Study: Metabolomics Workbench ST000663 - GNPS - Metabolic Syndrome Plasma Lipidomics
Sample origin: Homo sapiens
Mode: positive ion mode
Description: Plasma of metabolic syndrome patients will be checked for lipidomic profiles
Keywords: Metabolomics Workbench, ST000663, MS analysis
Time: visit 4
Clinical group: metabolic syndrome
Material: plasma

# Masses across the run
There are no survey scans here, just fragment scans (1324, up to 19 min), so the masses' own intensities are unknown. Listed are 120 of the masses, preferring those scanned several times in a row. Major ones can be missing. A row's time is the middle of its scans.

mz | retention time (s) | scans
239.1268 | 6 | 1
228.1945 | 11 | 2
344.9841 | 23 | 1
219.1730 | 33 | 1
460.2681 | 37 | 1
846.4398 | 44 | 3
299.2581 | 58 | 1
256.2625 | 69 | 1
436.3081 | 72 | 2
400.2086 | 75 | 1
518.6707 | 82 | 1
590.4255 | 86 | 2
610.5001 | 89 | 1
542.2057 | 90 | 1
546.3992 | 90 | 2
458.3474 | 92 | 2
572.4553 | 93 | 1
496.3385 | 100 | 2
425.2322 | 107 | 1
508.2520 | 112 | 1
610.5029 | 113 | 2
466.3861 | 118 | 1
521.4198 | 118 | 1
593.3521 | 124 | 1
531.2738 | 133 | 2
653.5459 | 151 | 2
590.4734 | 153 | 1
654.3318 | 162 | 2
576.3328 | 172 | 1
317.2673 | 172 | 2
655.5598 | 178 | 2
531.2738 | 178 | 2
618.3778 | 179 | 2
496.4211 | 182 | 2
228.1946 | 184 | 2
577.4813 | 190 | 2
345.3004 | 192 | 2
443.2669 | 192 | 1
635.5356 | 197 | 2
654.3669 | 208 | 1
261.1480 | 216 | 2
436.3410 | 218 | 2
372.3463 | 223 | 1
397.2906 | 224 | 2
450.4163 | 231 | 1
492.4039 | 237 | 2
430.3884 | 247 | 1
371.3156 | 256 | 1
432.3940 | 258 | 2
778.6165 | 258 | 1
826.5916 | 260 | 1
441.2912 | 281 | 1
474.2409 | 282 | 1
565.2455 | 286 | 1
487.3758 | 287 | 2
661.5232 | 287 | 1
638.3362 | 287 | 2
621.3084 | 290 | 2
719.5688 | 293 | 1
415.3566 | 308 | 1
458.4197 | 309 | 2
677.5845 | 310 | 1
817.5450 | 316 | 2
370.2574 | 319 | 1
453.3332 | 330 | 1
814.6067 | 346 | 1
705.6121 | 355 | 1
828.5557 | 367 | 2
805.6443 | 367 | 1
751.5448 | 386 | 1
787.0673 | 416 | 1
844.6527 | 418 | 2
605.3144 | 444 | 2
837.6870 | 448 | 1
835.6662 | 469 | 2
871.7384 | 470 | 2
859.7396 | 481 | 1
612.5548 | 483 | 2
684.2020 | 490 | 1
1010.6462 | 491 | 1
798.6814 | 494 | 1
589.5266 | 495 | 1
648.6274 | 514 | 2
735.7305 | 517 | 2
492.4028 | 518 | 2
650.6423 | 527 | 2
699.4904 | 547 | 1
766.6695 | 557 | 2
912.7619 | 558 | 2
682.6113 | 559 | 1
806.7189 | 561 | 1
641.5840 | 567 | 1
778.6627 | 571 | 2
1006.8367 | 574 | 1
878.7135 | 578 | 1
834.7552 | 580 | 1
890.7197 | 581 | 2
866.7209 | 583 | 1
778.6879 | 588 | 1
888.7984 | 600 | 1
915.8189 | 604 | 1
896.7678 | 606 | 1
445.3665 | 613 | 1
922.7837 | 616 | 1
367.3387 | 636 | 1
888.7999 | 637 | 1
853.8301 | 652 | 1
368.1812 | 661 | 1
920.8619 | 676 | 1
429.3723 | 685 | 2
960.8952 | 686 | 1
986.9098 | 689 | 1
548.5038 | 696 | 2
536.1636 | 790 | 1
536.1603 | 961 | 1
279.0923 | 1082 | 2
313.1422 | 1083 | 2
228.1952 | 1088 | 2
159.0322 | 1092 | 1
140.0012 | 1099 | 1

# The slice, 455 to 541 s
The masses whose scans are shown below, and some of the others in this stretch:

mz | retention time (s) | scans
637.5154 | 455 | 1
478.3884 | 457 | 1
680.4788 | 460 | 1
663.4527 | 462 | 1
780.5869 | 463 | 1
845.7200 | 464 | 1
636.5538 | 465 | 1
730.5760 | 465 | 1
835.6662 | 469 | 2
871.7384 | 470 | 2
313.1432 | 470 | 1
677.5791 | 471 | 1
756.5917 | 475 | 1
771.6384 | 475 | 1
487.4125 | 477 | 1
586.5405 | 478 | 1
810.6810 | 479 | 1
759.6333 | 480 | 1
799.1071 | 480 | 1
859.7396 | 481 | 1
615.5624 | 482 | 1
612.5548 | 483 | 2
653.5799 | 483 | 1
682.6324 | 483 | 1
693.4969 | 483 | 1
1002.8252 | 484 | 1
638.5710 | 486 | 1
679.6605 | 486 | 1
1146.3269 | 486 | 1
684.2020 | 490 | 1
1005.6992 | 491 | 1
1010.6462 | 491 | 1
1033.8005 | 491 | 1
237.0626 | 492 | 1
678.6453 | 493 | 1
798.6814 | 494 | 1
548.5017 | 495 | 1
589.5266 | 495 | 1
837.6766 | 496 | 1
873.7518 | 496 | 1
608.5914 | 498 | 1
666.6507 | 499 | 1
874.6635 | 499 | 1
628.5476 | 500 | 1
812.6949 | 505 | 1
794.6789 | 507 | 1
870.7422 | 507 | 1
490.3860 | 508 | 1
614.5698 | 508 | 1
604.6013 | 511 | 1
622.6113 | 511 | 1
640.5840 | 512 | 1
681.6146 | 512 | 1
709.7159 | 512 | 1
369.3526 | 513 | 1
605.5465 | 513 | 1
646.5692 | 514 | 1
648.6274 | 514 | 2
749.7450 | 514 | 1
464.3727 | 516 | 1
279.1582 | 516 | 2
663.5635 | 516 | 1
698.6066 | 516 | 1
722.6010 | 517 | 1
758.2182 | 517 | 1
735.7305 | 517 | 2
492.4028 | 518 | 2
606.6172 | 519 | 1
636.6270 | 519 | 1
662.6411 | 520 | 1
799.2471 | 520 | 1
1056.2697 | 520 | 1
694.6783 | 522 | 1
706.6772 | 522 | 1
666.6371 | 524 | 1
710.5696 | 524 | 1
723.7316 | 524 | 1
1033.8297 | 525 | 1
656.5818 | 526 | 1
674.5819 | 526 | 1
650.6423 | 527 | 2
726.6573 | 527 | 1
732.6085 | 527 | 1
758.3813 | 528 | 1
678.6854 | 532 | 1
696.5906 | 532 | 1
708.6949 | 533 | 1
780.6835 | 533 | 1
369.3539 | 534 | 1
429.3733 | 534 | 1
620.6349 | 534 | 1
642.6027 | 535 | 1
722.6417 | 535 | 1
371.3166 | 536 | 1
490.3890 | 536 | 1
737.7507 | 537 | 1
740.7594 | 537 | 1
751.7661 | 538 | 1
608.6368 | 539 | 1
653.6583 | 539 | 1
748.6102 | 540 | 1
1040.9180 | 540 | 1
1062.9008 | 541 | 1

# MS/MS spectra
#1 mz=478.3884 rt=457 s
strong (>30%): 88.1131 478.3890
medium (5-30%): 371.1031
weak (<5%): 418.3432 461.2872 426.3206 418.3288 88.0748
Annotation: Composition C29H52NO4+; not identified further.
Peak assignments: 88.1131 C5H14N+; 478.3890 C29H52NO4+ precursor

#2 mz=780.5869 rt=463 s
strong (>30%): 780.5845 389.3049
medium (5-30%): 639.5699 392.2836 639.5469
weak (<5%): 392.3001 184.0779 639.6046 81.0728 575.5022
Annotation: Composition C45H83NO7P+; not identified further. Likely class: Glycerophospholipids.
Peak assignments: 389.3049 C25H41O3+; 639.5469 C39H76O4P+; 639.5699 C43H75O3+; 639.6046 C44H79O2+; 780.5845 C45H83NO7P+ precursor

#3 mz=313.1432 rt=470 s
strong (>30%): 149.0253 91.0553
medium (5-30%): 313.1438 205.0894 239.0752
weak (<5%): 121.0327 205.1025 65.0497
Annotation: Composition C19H21O4+; not identified further. A better scan would help confirm this.

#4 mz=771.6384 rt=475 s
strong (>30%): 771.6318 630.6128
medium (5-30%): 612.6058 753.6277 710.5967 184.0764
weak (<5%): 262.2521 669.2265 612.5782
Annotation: Composition C44H88N2O6P+; not identified further.
Peak assignments: 184.0764 C12H10NO+; 262.2521 C18H32N+; 612.6058 C42H78NO+; 753.6277 C44H86N2O5P+ loss of H2O; 771.6318 C44H88N2O6P+ precursor

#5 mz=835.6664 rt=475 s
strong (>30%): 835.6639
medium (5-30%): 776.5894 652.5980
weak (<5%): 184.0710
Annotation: [M+Na]+ of SM 42:2;O2, C47H93N2O6P.
Peak assignments: 776.5894 C44H84NNaO6P+ loss of C3H9N; 835.6639 C47H93N2NaO6P+ precursor

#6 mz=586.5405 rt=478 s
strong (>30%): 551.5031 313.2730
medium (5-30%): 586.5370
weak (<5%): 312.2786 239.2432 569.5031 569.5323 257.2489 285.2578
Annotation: The fragments point to diacylglycerol: DG 16:0_16:0, C35H68O5, [M+NH4]+.
Peak assignments: 313.2730 C19H37O3+; 551.5031 C35H67O4+ loss of H2O + NH3; 586.5370 C35H72NO5+ precursor

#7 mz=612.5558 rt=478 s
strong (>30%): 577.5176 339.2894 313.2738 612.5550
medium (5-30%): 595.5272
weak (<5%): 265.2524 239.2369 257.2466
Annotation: Fragments are those of a diacylglycerol. Mass fits DG 16:0_18:1, C37H70O5, as [M+NH4]+.
Peak assignments: 313.2738 C19H37O3+; 339.2894 C21H39O3+; 577.5176 C37H69O4+ loss of H2O + NH3; 595.5272 C37H71O5+ loss of NH3; 612.5550 C37H74NO5+ precursor

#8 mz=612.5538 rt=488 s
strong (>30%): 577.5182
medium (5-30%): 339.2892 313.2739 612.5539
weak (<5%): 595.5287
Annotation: C37H74NO5+; most likely C37H70O5 as [M+NH4]+. No structure assigned.
Peak assignments: 313.2739 C19H37O3+; 339.2892 C21H39O3+; 577.5182 C37H69O4+ loss of H2O + NH3; 612.5539 C37H74NO5+ precursor

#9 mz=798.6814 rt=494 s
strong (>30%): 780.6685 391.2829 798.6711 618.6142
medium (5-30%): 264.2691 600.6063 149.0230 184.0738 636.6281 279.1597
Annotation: C47H92NO8+; most likely C47H91NO8 as [M+H]+. No structure assigned.
Peak assignments: 149.0230 C8H5O3+; 264.2691 C18H34N+; 279.1597 C16H23O4+; 391.2829 C24H39O4+; 600.6063 C41H78NO+; 618.6142 C45H78+•; 636.6281 C41H82NO3+; 780.6685 C47H90NO7+ loss of H2O

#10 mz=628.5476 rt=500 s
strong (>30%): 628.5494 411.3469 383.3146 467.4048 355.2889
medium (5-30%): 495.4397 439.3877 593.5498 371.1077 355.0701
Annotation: triacylglycerol; TG 34:0; C37H70O6; [M+NH4]+. Sum composition; the individual chains are not resolved.
Peak assignments: 383.3146 C23H43O4+; 411.3469 C25H47O4+; 495.4397 C31H59O4+; 628.5494 C37H74NO6+ precursor

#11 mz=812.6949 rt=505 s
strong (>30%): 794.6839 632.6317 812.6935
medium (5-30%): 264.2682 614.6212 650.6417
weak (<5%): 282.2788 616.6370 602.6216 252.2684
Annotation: Composition C48H94NO8+; not identified further.
Peak assignments: 264.2682 C18H34N+; 614.6212 C42H80NO+; 632.6317 C42H82NO2+; 650.6417 C42H84NO3+; 794.6839 C48H92NO7+ loss of H2O; 812.6935 C48H94NO8+ precursor

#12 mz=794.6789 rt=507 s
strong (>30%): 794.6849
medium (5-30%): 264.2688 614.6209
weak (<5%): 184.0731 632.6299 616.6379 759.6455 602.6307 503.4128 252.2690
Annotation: C48H92NO7+; most likely C48H93NO8 as [M+H-H2O]+. No structure assigned.
Peak assignments: 252.2690 C17H34N+; 264.2688 C18H34N+; 614.6209 C42H80NO+; 616.6379 C42H82NO+; 632.6299 C46H80+•; 759.6455 C48H87O6+ loss of H2O + NH3; 794.6849 C48H92NO7+ precursor

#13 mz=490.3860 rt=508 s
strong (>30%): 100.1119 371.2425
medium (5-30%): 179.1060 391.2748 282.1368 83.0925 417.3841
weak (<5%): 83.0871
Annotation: Best ion formula, uncertain: C30H52NO4+. A better scan would help confirm this.

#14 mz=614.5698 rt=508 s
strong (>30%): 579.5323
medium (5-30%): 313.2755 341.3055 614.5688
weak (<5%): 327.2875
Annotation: Best ion formula, uncertain: C37H76NO5+.
Peak assignments: 313.2755 C19H37O3+; 341.3055 C21H41O3+; 579.5323 C37H71O4+ loss of H2O + NH3; 614.5688 C37H76NO5+ precursor

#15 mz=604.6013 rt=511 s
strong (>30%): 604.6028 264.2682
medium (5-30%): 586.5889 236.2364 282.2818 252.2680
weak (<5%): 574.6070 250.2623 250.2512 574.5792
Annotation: Composition C40H78NO2+; not identified further.
Peak assignments: 236.2364 C16H30N+; 252.2680 C17H34N+; 264.2682 C18H34N+; 586.5889 C40H76NO+ loss of H2O; 604.6028 C40H78NO2+ precursor

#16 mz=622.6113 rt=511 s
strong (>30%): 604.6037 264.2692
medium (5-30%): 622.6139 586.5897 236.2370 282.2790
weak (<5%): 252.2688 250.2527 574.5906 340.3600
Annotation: The fragments point to ceramide: Cer 18:1;O2/22:0, C40H79NO3, [M+H]+. Double-bond positions are not determined.
Peak assignments: 236.2370 C16H30N+; 252.2688 C17H34N+; 264.2692 C18H34N+; 282.2790 C18H36NO+; 586.5897 C40H76NO+ loss of 2 H2O; 604.6037 C40H78NO2+ loss of H2O; 622.6139 C40H80NO3+ precursor

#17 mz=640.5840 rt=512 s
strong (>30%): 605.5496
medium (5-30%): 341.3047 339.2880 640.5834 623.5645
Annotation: C39H78NO5+; most likely C39H74O5 as [M+NH4]+. No structure assigned.
Peak assignments: 339.2880 C21H39O3+; 341.3047 C21H41O3+; 605.5496 C39H73O4+ loss of H2O + NH3; 623.5645 C39H75O5+ loss of NH3; 640.5834 C39H78NO5+ precursor

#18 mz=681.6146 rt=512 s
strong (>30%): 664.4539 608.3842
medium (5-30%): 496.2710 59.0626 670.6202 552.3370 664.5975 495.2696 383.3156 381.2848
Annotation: Composition C41H81N2O5+; not identified further. Another ion of the same compound would help confirm this.

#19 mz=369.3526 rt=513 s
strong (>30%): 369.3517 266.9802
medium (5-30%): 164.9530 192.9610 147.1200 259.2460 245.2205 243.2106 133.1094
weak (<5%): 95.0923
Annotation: Best ion formula, uncertain: C27H45+. A better scan would help confirm this.

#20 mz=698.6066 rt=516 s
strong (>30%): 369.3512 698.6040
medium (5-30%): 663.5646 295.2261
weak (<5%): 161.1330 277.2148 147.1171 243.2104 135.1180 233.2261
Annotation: C45H80NO4+; most likely C45H76O4 as [M+NH4]+. No structure assigned.
Peak assignments: 295.2261 C18H31O3+; 369.3512 C27H45+; 698.6040 C45H80NO4+ precursor

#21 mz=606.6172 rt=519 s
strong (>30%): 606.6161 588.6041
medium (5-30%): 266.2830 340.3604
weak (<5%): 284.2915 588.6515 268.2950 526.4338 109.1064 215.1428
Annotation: Composition C40H80NO2+; not identified further.

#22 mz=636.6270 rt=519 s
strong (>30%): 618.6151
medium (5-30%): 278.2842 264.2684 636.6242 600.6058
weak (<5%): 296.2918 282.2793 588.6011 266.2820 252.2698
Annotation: Composition C41H82NO3+; not identified further. Likely class: Sphingolipids.
Peak assignments: 264.2684 C18H34N+; 278.2842 C19H36N+; 600.6058 C41H78NO+ loss of 2 H2O; 618.6151 C41H80NO2+ loss of H2O; 636.6242 C41H82NO3+ precursor

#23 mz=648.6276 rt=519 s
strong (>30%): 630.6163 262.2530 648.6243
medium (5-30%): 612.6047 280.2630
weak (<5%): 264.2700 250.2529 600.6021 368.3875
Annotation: C42H82NO3+; most likely C42H81NO3 as [M+H]+. No structure assigned. Likely class: Sphingolipids.
Peak assignments: 262.2530 C18H32N+; 264.2700 C18H34N+; 280.2630 C18H34NO+; 612.6047 C42H78NO+ loss of 2 H2O; 630.6163 C42H80NO2+ loss of H2O; 648.6243 C42H82NO3+ precursor

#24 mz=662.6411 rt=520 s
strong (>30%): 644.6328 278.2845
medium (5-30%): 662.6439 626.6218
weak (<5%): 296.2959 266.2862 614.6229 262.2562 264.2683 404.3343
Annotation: A weak lead: Cer 43:2;O2, C43H83NO3, [M+H]+.
Peak assignments: 278.2845 C19H36N+; 296.2959 C19H38NO+; 626.6218 C43H80NO+ loss of 2 H2O; 644.6328 C43H82NO2+ loss of H2O; 662.6439 C43H84NO3+ precursor

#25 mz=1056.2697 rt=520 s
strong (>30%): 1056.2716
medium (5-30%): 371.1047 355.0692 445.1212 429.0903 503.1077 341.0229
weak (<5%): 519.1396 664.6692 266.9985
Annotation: Reads as siloxane background ion.

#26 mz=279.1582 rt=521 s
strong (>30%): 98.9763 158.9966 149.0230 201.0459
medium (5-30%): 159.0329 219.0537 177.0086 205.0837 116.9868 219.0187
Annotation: Reads as calcium adduct ion (CaC10H27N2O4+).

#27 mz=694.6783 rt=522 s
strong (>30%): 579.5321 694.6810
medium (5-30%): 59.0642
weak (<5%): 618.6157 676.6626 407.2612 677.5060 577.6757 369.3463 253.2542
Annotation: Reads as inorganic or metal-containing ion.

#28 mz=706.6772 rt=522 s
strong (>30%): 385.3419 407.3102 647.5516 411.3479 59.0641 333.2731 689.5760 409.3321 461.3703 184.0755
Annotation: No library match. No formula scored well.

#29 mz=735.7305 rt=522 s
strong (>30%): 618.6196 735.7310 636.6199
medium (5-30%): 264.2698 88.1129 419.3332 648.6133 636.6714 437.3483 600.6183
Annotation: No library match. Tentative formulas, best first: C47H95N2O3+ 0.17. Low-mass fragments fit 88.1129 C5H14N+.

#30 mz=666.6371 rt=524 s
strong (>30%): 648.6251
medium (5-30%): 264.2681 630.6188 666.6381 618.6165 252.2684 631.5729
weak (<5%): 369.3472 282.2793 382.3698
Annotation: [M+H]+ of Cer 42:1;O3, C42H83NO4.
Peak assignments: 252.2684 C17H34N+; 264.2681 C18H34N+; 618.6165 C41H80NO2+ loss of CH4O2; 630.6188 C42H80NO2+ loss of 2 H2O; 648.6251 C42H82NO3+ loss of H2O; 666.6381 C42H84NO4+ precursor

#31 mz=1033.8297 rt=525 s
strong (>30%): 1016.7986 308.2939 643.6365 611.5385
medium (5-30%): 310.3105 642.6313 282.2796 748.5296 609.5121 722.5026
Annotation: Best ion formula, uncertain: C61H114N2O8P+.
Candidates for C61H110NO8P [M+NH4]+, with the chance of each: 14% CCC=CCC=CCC=CCC=CCC=CCCCCCCCCCCCCCCCCCCCCCC(=O)OCC(O)COP(=O)(O)OCCNC(=O)CCCCCCCCCC=CCCCCCC; 12% CCCCC=CCCCCCCCCCCCCOCC(COP(=O)(O)OCCNC(=O)CCCCCCCCCC=CCCCCCC)OC(=O)CCCC=CCC=CCC=CCC=CCCCCC; 74% not listed
Peak assignments: 282.2796 C18H36NO+; 308.2939 C20H38NO+; 310.3105 C20H40NO+; 748.5296 C43H75NO7P+; 1016.7986 C61H111NO8P+ loss of NH3

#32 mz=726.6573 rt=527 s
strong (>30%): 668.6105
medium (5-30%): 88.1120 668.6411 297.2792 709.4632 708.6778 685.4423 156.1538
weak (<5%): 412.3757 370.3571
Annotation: Best ion formula, uncertain: C44H88NO6+. A better scan would help confirm this.

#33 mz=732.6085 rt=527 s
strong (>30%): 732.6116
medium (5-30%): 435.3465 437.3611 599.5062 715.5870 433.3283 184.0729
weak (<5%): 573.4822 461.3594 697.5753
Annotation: Lipid: TG 42:4 (C45H78O6, [M+NH4]+). Only the total of carbons and double bonds is known.
Peak assignments: 435.3465 C27H47O4+; 437.3611 C27H49O4+; 599.5062 C39H67O4+; 697.5753 C45H77O5+ loss of H2O + NH3; 715.5870 C45H79O6+ loss of NH3; 732.6116 C45H82NO6+ precursor

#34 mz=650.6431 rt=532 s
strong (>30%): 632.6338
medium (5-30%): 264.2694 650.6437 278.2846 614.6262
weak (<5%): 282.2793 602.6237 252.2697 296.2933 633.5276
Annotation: A weak lead: Cer 42:1;O2, C42H83NO3, [M+H]+.
Peak assignments: 264.2694 C18H34N+; 278.2846 C19H36N+; 614.6262 C42H80NO+ loss of 2 H2O; 632.6338 C42H82NO2+ loss of H2O; 650.6437 C42H84NO3+ precursor

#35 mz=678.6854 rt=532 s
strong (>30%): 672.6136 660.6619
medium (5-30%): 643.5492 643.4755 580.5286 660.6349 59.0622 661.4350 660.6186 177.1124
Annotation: Reads as inorganic or metal-containing ion.

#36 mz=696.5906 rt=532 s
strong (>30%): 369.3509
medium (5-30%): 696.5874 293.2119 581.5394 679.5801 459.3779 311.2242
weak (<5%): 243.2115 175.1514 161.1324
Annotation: C45H78NO4+; most likely C45H74O4 as [M+NH4]+. No structure assigned. Likely class: Steroids and steroid derivatives.
Peak assignments: 293.2119 C18H29O3+; 311.2242 C21H29NO+•; 369.3509 C27H45+; 696.5874 C45H78NO4+ precursor

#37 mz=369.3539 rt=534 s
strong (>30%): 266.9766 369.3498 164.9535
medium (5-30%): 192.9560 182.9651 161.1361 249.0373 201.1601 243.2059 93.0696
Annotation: Best ion formula, uncertain: C27H45+. A better scan would help confirm this.

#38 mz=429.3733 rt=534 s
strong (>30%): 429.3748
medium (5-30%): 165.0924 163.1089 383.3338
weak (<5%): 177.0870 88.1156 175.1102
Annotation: Composition C29H49O2+; not identified further. A better scan would help confirm this.

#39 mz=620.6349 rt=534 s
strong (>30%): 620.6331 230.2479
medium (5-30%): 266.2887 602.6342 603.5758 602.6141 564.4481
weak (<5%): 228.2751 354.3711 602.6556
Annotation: C41H82NO2+; most likely C41H83NO3 as [M+H-H2O]+. No structure assigned. A better scan would help confirm this.
Peak assignments: 230.2479 C14H32NO+; 354.3711 C23H48NO+; 620.6331 C41H82NO2+ precursor

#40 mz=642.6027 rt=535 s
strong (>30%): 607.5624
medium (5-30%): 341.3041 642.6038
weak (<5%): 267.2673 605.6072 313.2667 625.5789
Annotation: Lipid: DG 18:0_18:0 (C39H76O5, [M+NH4]+). The spectrum gives chain length, not branching or attachment site.
Peak assignments: 341.3041 C21H41O3+; 607.5624 C39H75O4+ loss of H2O + NH3; 642.6038 C39H80NO5+ precursor

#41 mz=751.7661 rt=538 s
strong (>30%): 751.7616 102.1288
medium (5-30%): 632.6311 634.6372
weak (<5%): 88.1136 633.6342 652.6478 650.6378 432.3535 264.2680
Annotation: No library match. Tentative formulas, best first: C48H99N2O3+ 0.18. Low-mass fragments fit 102.1288 C6H16N+.

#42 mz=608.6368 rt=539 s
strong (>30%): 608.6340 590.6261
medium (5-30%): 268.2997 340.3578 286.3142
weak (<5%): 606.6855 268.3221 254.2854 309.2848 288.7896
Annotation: C40H82NO2+; most likely C40H81NO2 as [M+H]+. No structure assigned.
Peak assignments: 254.2854 C17H36N+; 268.2997 C18H38N+; 340.3578 C22H46NO+; 590.6261 C40H80NO+ loss of H2O; 608.6340 C40H82NO2+ precursor

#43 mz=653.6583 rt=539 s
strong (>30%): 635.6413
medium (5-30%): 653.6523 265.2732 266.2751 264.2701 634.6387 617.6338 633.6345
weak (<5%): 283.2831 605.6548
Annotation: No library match. Tentative formulas, best first: C41H85N2O3+ 0.13.

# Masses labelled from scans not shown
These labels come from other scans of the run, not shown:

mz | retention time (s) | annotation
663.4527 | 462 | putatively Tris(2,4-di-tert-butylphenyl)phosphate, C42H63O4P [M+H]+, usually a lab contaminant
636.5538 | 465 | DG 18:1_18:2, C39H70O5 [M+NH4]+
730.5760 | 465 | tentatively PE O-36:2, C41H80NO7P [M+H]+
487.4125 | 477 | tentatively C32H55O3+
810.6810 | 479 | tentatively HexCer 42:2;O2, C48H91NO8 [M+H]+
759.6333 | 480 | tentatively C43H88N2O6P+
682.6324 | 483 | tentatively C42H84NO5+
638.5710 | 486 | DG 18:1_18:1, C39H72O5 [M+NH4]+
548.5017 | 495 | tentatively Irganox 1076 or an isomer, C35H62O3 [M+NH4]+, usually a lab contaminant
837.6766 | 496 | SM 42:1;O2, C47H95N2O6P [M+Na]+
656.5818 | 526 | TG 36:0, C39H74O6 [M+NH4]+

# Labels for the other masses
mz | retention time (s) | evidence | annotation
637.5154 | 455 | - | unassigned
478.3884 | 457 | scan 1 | C29H52NO4+
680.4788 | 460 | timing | probably [M+NH4]+ of the molecule that gives 663.4527 (putatively Tris(2,4-di-tert-butylphenyl)phosphate), usually a lab contaminant
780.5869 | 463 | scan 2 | C45H83NO7P+
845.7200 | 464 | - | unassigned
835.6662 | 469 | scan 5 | SM 42:2;O2, C47H93N2O6P [M+Na]+
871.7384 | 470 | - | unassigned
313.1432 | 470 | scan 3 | probably C19H21O4+
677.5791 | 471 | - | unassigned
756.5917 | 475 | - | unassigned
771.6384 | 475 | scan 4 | C44H88N2O6P+
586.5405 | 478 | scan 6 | DG 16:0_16:0, C35H68O5 [M+NH4]+
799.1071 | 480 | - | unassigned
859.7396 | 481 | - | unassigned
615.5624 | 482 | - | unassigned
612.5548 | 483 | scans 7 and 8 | DG 16:0_18:1, C37H70O5 [M+NH4]+
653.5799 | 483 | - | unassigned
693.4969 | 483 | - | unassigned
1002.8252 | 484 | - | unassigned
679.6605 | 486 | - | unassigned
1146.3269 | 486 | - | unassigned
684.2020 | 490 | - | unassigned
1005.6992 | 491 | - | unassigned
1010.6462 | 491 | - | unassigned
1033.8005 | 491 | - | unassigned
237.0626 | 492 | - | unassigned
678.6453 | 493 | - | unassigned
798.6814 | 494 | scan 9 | probably C47H91NO8 [M+H]+
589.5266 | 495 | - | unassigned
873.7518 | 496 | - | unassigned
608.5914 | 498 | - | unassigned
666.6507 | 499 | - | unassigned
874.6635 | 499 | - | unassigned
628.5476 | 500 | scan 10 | TG 34:0, C37H70O6 [M+NH4]+
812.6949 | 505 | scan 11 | C48H94NO8+
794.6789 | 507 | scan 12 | probably C48H93NO8 [M+H-H2O]+
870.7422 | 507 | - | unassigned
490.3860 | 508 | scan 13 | tentatively C30H52NO4+
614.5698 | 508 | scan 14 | tentatively C37H76NO5+
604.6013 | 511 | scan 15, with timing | probably [M+H-H2O]+ of the molecule that gives 622.6113 (Cer 18:1;O2/22:0)
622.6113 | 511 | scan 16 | Cer 18:1;O2/22:0, C40H79NO3 [M+H]+
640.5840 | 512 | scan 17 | probably C39H74O5 [M+NH4]+
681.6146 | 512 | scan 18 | probably C41H81N2O5+
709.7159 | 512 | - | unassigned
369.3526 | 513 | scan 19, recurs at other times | tentatively C27H45+ (perhaps background, or a peak's tail)
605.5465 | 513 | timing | probably [M+H-H2O]+ of the molecule that gives 640.5840 (C39H74O5)
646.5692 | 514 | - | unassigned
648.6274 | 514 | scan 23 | probably C42H81NO3 [M+H]+
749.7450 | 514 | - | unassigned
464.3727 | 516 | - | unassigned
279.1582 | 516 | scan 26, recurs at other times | probably a calcium adduct ion (perhaps background, or a peak's tail)
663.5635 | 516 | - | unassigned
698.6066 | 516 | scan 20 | probably C45H76O4 [M+NH4]+
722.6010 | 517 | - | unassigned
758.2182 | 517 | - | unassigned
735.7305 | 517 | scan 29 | unassigned
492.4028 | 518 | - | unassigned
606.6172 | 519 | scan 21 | probably C40H80NO2+
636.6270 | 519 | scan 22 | C41H82NO3+
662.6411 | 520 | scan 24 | tentatively Cer 43:2;O2, C43H83NO3 [M+H]+
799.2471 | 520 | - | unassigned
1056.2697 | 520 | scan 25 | probably a siloxane background ion
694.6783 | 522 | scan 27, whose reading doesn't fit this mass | unassigned
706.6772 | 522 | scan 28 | unassigned
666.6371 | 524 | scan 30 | Cer 42:1;O3, C42H83NO4 [M+H]+
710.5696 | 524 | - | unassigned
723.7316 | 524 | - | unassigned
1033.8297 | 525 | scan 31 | tentatively C61H114N2O8P+
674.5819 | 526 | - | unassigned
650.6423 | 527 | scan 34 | tentatively Cer 42:1;O2, C42H83NO3 [M+H]+
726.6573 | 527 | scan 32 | tentatively C44H88NO6+
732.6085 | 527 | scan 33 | TG 42:4, C45H78O6 [M+NH4]+
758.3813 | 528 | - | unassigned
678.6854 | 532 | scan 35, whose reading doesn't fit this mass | unassigned
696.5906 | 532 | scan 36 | probably C45H74O4 [M+NH4]+
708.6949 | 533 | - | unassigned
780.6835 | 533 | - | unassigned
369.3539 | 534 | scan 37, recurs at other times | tentatively C27H45+ (perhaps background, or a peak's tail)
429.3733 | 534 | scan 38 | probably C29H49O2+
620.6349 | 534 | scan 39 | probably C41H83NO3 [M+H-H2O]+
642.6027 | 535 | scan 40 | DG 18:0_18:0, C39H76O5 [M+NH4]+
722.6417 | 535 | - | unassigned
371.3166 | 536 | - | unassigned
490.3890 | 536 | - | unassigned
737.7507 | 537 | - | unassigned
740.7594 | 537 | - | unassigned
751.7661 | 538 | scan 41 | unassigned
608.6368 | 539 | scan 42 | probably C40H81NO2 [M+H]+
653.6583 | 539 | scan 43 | unassigned
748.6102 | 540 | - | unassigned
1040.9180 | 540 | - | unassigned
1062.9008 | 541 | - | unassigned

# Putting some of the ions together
- At 462 s, 2 masses probably come from one molecule, putatively Tris(2,4-di-tert-butylphenyl)phosphate (C42H63O4P), usually a lab contaminant: 663.4527 [M+H]+ and 680.4788 [M+NH4]+.
- At 511 s, 2 masses probably come from one molecule, Cer 18:1;O2/22:0 (C40H79NO3): 622.6113 [M+H]+ and 604.6013 [M+H-H2O]+.
- At 512 s, 2 masses probably come from one molecule, C39H74O5: 640.5840 [M+NH4]+ and 605.5465 [M+H-H2O]+.